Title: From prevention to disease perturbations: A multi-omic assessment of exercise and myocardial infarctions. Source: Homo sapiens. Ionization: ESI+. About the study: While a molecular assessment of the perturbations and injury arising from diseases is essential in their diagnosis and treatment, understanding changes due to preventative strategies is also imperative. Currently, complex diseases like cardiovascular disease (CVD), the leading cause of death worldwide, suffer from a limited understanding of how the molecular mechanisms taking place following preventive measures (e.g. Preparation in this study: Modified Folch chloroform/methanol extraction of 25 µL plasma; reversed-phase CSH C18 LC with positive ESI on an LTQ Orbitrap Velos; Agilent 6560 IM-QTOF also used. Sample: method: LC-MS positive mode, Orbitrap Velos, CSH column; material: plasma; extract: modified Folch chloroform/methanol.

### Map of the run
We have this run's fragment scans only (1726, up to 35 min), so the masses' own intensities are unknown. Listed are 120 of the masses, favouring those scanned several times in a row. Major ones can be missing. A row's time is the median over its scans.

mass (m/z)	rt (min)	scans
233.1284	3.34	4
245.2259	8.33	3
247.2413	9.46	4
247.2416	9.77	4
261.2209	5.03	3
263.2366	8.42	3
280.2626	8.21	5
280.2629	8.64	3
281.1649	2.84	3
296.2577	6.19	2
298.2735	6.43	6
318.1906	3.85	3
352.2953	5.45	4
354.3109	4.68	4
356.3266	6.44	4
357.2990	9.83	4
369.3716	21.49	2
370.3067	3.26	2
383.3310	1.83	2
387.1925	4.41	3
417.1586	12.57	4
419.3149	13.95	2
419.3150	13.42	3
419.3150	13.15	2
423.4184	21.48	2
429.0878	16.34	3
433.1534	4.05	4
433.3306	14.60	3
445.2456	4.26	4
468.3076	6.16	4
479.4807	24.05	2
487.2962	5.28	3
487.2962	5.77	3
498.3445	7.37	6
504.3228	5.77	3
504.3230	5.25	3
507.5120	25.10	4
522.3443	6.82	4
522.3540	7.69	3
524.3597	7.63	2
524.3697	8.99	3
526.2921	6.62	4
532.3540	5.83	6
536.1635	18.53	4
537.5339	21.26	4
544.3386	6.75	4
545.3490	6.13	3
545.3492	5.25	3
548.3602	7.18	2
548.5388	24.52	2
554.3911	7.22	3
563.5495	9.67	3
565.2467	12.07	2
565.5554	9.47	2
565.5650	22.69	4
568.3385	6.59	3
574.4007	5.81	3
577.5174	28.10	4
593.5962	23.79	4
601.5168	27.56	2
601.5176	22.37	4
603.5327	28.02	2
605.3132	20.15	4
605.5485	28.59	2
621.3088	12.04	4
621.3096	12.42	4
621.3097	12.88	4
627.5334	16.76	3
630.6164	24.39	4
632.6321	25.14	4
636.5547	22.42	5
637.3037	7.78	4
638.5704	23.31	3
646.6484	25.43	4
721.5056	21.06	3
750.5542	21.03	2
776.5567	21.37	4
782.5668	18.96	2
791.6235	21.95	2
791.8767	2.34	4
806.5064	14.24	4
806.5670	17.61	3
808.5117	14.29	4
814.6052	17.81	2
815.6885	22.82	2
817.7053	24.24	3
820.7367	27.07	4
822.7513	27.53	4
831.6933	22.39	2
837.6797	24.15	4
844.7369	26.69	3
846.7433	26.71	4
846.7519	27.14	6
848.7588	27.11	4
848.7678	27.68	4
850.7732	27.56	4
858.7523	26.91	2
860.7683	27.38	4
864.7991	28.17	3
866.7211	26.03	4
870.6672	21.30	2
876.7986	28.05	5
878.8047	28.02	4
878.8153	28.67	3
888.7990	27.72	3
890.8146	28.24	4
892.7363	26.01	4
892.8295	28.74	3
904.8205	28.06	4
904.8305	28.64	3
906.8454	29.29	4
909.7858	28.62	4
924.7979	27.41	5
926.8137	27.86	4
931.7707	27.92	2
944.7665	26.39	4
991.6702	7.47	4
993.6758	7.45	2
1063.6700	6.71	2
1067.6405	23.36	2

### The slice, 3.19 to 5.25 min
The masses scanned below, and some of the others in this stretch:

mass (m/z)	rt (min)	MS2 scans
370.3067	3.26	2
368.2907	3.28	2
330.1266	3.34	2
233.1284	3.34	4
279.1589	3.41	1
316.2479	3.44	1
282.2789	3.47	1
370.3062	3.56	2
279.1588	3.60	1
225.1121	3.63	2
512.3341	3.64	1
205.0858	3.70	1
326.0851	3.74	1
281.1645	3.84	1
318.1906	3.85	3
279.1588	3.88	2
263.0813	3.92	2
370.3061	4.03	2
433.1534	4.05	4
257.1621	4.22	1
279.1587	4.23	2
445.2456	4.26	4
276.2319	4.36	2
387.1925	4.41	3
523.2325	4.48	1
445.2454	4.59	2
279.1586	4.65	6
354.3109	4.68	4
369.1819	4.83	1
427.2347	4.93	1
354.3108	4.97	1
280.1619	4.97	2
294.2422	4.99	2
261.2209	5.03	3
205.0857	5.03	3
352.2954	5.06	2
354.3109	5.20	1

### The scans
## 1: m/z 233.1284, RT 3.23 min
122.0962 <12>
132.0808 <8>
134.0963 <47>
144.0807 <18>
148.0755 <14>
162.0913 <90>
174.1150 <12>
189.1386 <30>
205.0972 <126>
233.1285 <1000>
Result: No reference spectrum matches. Candidate ion formulas, none certain: C13H17N2O2+, score 0.87. The first would be C13H16N2O2 as [M+H]+. If C13H17N2O2+: peaks explained: 205.0972 C11H13N2O2+, 189.1386 C12H17N2+, 162.0913 C10H12NO+, 148.0755 C9H10NO+, 144.0807 C10H10N+, 134.0963 C9H12N+, 132.0808 C9H10N+, 122.0962 C8H12N+. Precursor loses C2H4 to 205.0972, CO2 to 189.1386.

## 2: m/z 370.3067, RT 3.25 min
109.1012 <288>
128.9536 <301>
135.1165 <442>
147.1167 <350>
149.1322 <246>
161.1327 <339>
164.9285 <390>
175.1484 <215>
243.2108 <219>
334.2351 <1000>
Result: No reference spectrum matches. Formula: undetermined. Small ions: 161.1327 C12H17+, 149.1322 C11H17+, 147.1167 C11H15+, 135.1165 C10H15+, 109.1012 C8H13+.

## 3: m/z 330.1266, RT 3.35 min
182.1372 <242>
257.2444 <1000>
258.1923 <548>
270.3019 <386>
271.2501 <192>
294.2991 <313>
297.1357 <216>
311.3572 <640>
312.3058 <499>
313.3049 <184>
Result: The ion is C17H20N3O2S+. A better scan would help confirm this. Much of the strong signal is not assigned to this ion.

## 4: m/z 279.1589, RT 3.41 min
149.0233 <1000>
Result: Ion C16H23O4+, likely [M+H]+ of C16H22O4; structure open. Class: Benzene and substituted derivatives.
Peak formulas, by exact mass:
149.0233 C8H5O3+

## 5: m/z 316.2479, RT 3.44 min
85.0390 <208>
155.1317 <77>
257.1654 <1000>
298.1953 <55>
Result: Tentative composition C17H34NO4+. A better scan would help confirm this. Much of the strong signal is not assigned to this ion.

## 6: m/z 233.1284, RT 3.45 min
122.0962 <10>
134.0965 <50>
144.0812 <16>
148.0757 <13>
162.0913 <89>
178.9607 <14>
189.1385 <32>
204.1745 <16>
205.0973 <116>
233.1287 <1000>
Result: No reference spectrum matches. Candidate ion formulas, none certain: C13H17N2O2+, score 0.72. The first would be C13H16N2O2 as [M+H]+. If C13H17N2O2+: fragment formulas: 205.0973 C11H13N2O2+, 189.1385 C12H17N2+, 162.0913 C10H12NO+, 148.0757 C9H10NO+, 144.0812 C10H10N+, 134.0965 C9H12N+, 122.0962 C8H12N+. Precursor loses C2H4 to 205.0973, CO2 to 189.1385.

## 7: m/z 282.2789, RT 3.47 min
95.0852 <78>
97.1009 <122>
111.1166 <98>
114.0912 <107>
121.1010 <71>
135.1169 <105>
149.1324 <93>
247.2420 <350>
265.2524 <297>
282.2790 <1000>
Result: Tentatively the lipid FA 18:1 amide (C18H35NO, [M+H]+).
Peak formulas, by exact mass:
282.2790 C18H36NO+ precursor
265.2524 C18H33O+ loss of NH3
247.2420 C18H31+ loss of H2O + NH3
149.1324 C11H17+
135.1169 C10H15+
121.1010 C9H13+
114.0912 C6H12NO+
111.1166 C8H15+
97.1009 C7H13+
95.0852 C7H11+

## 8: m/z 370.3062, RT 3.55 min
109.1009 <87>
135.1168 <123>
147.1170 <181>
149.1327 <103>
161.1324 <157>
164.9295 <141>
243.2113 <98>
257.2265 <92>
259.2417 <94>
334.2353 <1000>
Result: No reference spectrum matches. Formula: undetermined. Small ions: 161.1324 C12H17+, 149.1327 C11H17+, 147.1170 C11H15+, 135.1168 C10H15+, 109.1009 C8H13+.

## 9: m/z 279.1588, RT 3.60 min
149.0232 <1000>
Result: Ion C16H23O4+, likely [M+H]+ of C16H22O4; structure open.
Peak formulas, by exact mass:
149.0232 C8H5O3+

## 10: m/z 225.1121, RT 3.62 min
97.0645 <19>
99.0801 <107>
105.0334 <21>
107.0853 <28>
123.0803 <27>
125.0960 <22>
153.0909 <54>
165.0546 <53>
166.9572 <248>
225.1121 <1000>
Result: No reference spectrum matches. Formula: undetermined. Small ions: 125.0960 C8H13O+, 123.0803 C8H11O+, 107.0853 C8H11+.

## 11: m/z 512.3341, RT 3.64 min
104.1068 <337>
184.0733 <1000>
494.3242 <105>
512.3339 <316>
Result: Tentatively the lipid LPC 16:0;O (C24H50NO8P, [M+H]+).
Peak formulas, by exact mass:
512.3339 C24H51NO8P+ precursor
494.3242 C24H49NO7P+ loss of H2O
184.0733 C5H15NO4P+
104.1068 C5H14NO+

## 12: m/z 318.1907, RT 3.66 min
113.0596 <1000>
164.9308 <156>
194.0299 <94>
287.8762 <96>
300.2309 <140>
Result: Tentative composition C15H28NO6+. A better scan would help confirm this.
Peak formulas, by exact mass:
113.0596 C6H9O2+

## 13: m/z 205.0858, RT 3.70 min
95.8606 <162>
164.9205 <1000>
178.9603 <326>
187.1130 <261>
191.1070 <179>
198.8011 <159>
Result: Tentative composition C12H13O3+. A better scan would help confirm this.

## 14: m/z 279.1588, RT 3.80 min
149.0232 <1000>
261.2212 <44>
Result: Ion C16H23O4+, likely [M+H]+ of C16H22O4; structure open. Class: Benzene and substituted derivatives.
Peak formulas, by exact mass:
149.0232 C8H5O3+

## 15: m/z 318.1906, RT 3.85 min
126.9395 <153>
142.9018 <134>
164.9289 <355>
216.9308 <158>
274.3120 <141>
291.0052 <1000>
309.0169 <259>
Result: Tentative composition C15H28NO6+. A better scan would help confirm this.

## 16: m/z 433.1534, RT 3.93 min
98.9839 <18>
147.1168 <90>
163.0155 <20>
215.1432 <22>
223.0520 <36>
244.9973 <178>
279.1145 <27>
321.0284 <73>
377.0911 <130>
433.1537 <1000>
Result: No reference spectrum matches. Candidate ion formulas, none certain: C19H31O7P2+, score 0.38. Precursor loses C4H8 to 377.0911. Small ions: 147.1168 C11H15+.

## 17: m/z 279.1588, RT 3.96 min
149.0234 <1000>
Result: Ion C16H23O4+, likely [M+H]+ of C16H22O4; structure open. Class: Benzene and substituted derivatives.
Peak formulas, by exact mass:
149.0234 C8H5O3+

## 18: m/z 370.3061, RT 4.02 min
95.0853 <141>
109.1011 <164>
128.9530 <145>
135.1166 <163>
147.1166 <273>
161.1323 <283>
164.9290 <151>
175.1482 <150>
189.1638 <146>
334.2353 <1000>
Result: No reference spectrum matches. Formula: undetermined. Small ions: 161.1323 C12H17+, 147.1166 C11H15+, 135.1166 C10H15+, 109.1011 C8H13+, 95.0853 C7H11+.

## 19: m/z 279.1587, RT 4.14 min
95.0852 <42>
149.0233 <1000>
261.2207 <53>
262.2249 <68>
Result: Ion C16H23O4+, likely [M+H]+ of C16H22O4; structure open. Class: Benzene and substituted derivatives.
Peak formulas, by exact mass:
149.0233 C8H5O3+
95.0852 C7H11+

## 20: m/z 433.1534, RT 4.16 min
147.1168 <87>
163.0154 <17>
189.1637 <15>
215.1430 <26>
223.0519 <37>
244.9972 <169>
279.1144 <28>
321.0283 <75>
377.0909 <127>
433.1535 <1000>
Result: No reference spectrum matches. Candidate ion formulas, none certain: C19H31O7P2+, score 0.38. Precursor loses C4H8 to 377.0909. Small ions: 147.1168 C11H15+.

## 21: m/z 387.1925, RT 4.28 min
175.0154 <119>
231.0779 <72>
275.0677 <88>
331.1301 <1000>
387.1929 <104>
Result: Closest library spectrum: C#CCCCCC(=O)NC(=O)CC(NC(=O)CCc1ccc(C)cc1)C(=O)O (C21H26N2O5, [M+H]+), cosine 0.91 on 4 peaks; too weak to name it. Candidate ion formulas, none certain: C19H32O6P+, score 0.48. Precursor loses C4H8 to 331.1301.

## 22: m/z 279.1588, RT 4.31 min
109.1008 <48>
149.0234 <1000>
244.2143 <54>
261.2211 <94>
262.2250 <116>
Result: Ion C16H23O4+, likely [M+H]+ of C16H22O4; structure open.
Peak formulas, by exact mass:
149.0234 C8H5O3+
109.1008 C8H13+

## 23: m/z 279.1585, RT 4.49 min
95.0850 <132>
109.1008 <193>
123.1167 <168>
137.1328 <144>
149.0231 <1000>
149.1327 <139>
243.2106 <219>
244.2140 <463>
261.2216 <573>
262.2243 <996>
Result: Ion C16H23O4+, likely [M+H]+ of C16H22O4; structure open.

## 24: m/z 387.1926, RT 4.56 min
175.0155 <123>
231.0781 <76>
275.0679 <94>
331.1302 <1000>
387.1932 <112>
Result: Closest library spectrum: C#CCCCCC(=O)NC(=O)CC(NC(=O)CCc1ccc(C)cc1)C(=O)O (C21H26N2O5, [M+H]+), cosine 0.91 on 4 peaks; too weak to name it. Candidate ion formulas, none certain: C19H32O6P+, score 0.44. Precursor loses C4H8 to 331.1302.

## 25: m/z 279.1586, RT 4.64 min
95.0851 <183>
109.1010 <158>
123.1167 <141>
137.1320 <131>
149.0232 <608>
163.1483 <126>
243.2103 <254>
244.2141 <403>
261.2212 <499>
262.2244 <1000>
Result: Ion C16H23O4+, likely [M+H]+ of C16H22O4; structure open.

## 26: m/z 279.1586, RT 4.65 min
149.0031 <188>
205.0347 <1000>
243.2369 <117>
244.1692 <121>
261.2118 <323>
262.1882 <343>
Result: The ion is C16H23O4+. A better scan would help confirm this. Much of the strong signal is not assigned to this ion.

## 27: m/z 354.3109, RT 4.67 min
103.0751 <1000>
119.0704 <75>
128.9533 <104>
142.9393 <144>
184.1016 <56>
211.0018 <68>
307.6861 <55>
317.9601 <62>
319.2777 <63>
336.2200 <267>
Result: Likely siloxane background ion. A better scan would help confirm this.

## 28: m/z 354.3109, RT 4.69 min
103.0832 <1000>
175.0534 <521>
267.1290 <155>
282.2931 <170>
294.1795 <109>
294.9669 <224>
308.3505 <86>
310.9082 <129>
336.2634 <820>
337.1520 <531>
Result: Likely siloxane background ion. A better scan would help confirm this.

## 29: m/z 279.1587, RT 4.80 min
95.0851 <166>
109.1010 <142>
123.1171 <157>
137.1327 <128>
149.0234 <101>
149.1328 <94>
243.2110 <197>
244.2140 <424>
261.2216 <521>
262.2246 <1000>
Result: Ion C16H23O4+, likely [M+H]+ of C16H22O4; structure open.

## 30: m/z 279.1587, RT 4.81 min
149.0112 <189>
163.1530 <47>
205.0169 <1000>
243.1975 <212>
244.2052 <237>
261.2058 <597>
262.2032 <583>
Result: The ion is C16H23O4+. A better scan would help confirm this. Much of the strong signal is not assigned to this ion.

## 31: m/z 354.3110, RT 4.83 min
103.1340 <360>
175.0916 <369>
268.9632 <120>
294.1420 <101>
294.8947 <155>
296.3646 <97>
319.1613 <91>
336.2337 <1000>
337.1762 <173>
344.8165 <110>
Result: Tentative composition C20H40N3O2+. A better scan would help confirm this. Much of the strong signal is not assigned to this ion.

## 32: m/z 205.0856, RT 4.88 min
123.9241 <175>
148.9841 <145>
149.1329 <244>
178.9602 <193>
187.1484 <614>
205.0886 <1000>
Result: Tentative composition C12H13O3+.

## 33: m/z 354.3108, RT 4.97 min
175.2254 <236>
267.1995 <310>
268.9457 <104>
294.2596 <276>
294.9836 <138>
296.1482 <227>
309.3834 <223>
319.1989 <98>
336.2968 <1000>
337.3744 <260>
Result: Tentative composition C20H40N3O2+. A better scan would help confirm this. Much of the strong signal is not assigned to this ion.

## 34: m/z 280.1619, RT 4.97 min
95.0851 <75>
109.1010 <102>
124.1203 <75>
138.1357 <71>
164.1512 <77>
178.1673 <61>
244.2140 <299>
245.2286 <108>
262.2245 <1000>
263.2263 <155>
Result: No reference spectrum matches. Formula: undetermined. Small ions: 109.1010 C8H13+, 95.0851 C7H11+.

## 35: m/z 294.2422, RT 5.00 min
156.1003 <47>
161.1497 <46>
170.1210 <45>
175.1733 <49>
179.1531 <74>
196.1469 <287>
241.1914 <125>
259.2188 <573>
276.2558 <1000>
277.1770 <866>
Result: Tentative composition C18H32NO2+. A better scan would help confirm this. Much of the strong signal is not assigned to this ion.

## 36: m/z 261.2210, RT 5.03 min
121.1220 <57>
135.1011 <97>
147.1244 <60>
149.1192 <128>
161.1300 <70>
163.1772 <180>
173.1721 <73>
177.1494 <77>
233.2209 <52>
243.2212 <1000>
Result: Tentative composition C18H29O+. A better scan would help confirm this. Much of the strong signal is not assigned to this ion.

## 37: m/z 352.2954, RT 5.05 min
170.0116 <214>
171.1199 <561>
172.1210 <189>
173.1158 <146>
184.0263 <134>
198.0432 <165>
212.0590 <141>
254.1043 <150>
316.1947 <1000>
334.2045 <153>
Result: The ion is C20H38N3O2+. A better scan would help confirm this.

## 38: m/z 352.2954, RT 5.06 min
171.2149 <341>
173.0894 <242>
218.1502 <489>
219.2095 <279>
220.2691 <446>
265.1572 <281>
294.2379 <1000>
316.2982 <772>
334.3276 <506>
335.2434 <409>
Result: The ion is C20H38N3O2+. A better scan would help confirm this. Much of the strong signal is not assigned to this ion.

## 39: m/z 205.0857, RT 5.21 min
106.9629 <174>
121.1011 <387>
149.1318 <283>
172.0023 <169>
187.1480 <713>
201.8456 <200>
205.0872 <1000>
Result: Tentative composition C12H13O3+. A better scan would help confirm this.

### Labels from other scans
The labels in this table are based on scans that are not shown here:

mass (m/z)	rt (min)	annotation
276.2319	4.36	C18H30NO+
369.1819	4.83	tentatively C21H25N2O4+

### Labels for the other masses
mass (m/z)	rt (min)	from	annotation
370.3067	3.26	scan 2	unlabelled
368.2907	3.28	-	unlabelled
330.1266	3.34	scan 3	probably C17H20N3O2S+ (the spectrum may be mixed)
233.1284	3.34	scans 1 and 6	unlabelled
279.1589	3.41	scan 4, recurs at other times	probably C16H22O4 [M+H]+ (perhaps background, or a peak's tail)
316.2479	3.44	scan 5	tentatively C17H34NO4+ (the spectrum may be mixed)
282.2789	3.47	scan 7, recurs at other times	tentatively FA 18:1 amide, C18H35NO [M+H]+, usually a lab contaminant (perhaps background, or a peak's tail)
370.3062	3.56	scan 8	unlabelled
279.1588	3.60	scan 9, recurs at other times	probably C16H22O4 [M+H]+ (perhaps background, or a peak's tail)
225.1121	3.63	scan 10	unlabelled
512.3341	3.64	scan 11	tentatively LPC 16:0;O, C24H50NO8P [M+H]+
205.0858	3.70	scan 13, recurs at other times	tentatively C12H13O3+ (perhaps background, or a peak's tail)
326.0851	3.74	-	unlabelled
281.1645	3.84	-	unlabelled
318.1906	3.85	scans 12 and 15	tentatively C15H28NO6+
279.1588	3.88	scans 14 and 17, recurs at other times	probably C16H22O4 [M+H]+ (perhaps background, or a peak's tail)
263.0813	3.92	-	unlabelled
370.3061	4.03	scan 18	unlabelled
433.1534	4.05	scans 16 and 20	unlabelled
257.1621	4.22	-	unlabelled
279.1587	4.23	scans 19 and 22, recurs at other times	probably C16H22O4 [M+H]+ (perhaps background, or a peak's tail)
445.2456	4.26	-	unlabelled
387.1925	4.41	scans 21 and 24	unlabelled
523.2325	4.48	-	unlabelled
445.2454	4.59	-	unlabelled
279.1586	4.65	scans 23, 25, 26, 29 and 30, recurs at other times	probably C16H22O4 [M+H]+ (perhaps background, or a peak's tail)
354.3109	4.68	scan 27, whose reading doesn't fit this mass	unlabelled
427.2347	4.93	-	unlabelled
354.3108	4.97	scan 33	tentatively C20H40N3O2+ (the spectrum may be mixed)
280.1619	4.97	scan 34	unlabelled
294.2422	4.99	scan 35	tentatively C18H32NO2+ (the spectrum may be mixed)
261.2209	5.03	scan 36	tentatively C18H29O+ (the spectrum may be mixed)
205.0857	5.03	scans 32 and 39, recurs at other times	tentatively C12H13O3+ (perhaps background, or a peak's tail)
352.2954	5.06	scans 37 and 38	probably C20H38N3O2+
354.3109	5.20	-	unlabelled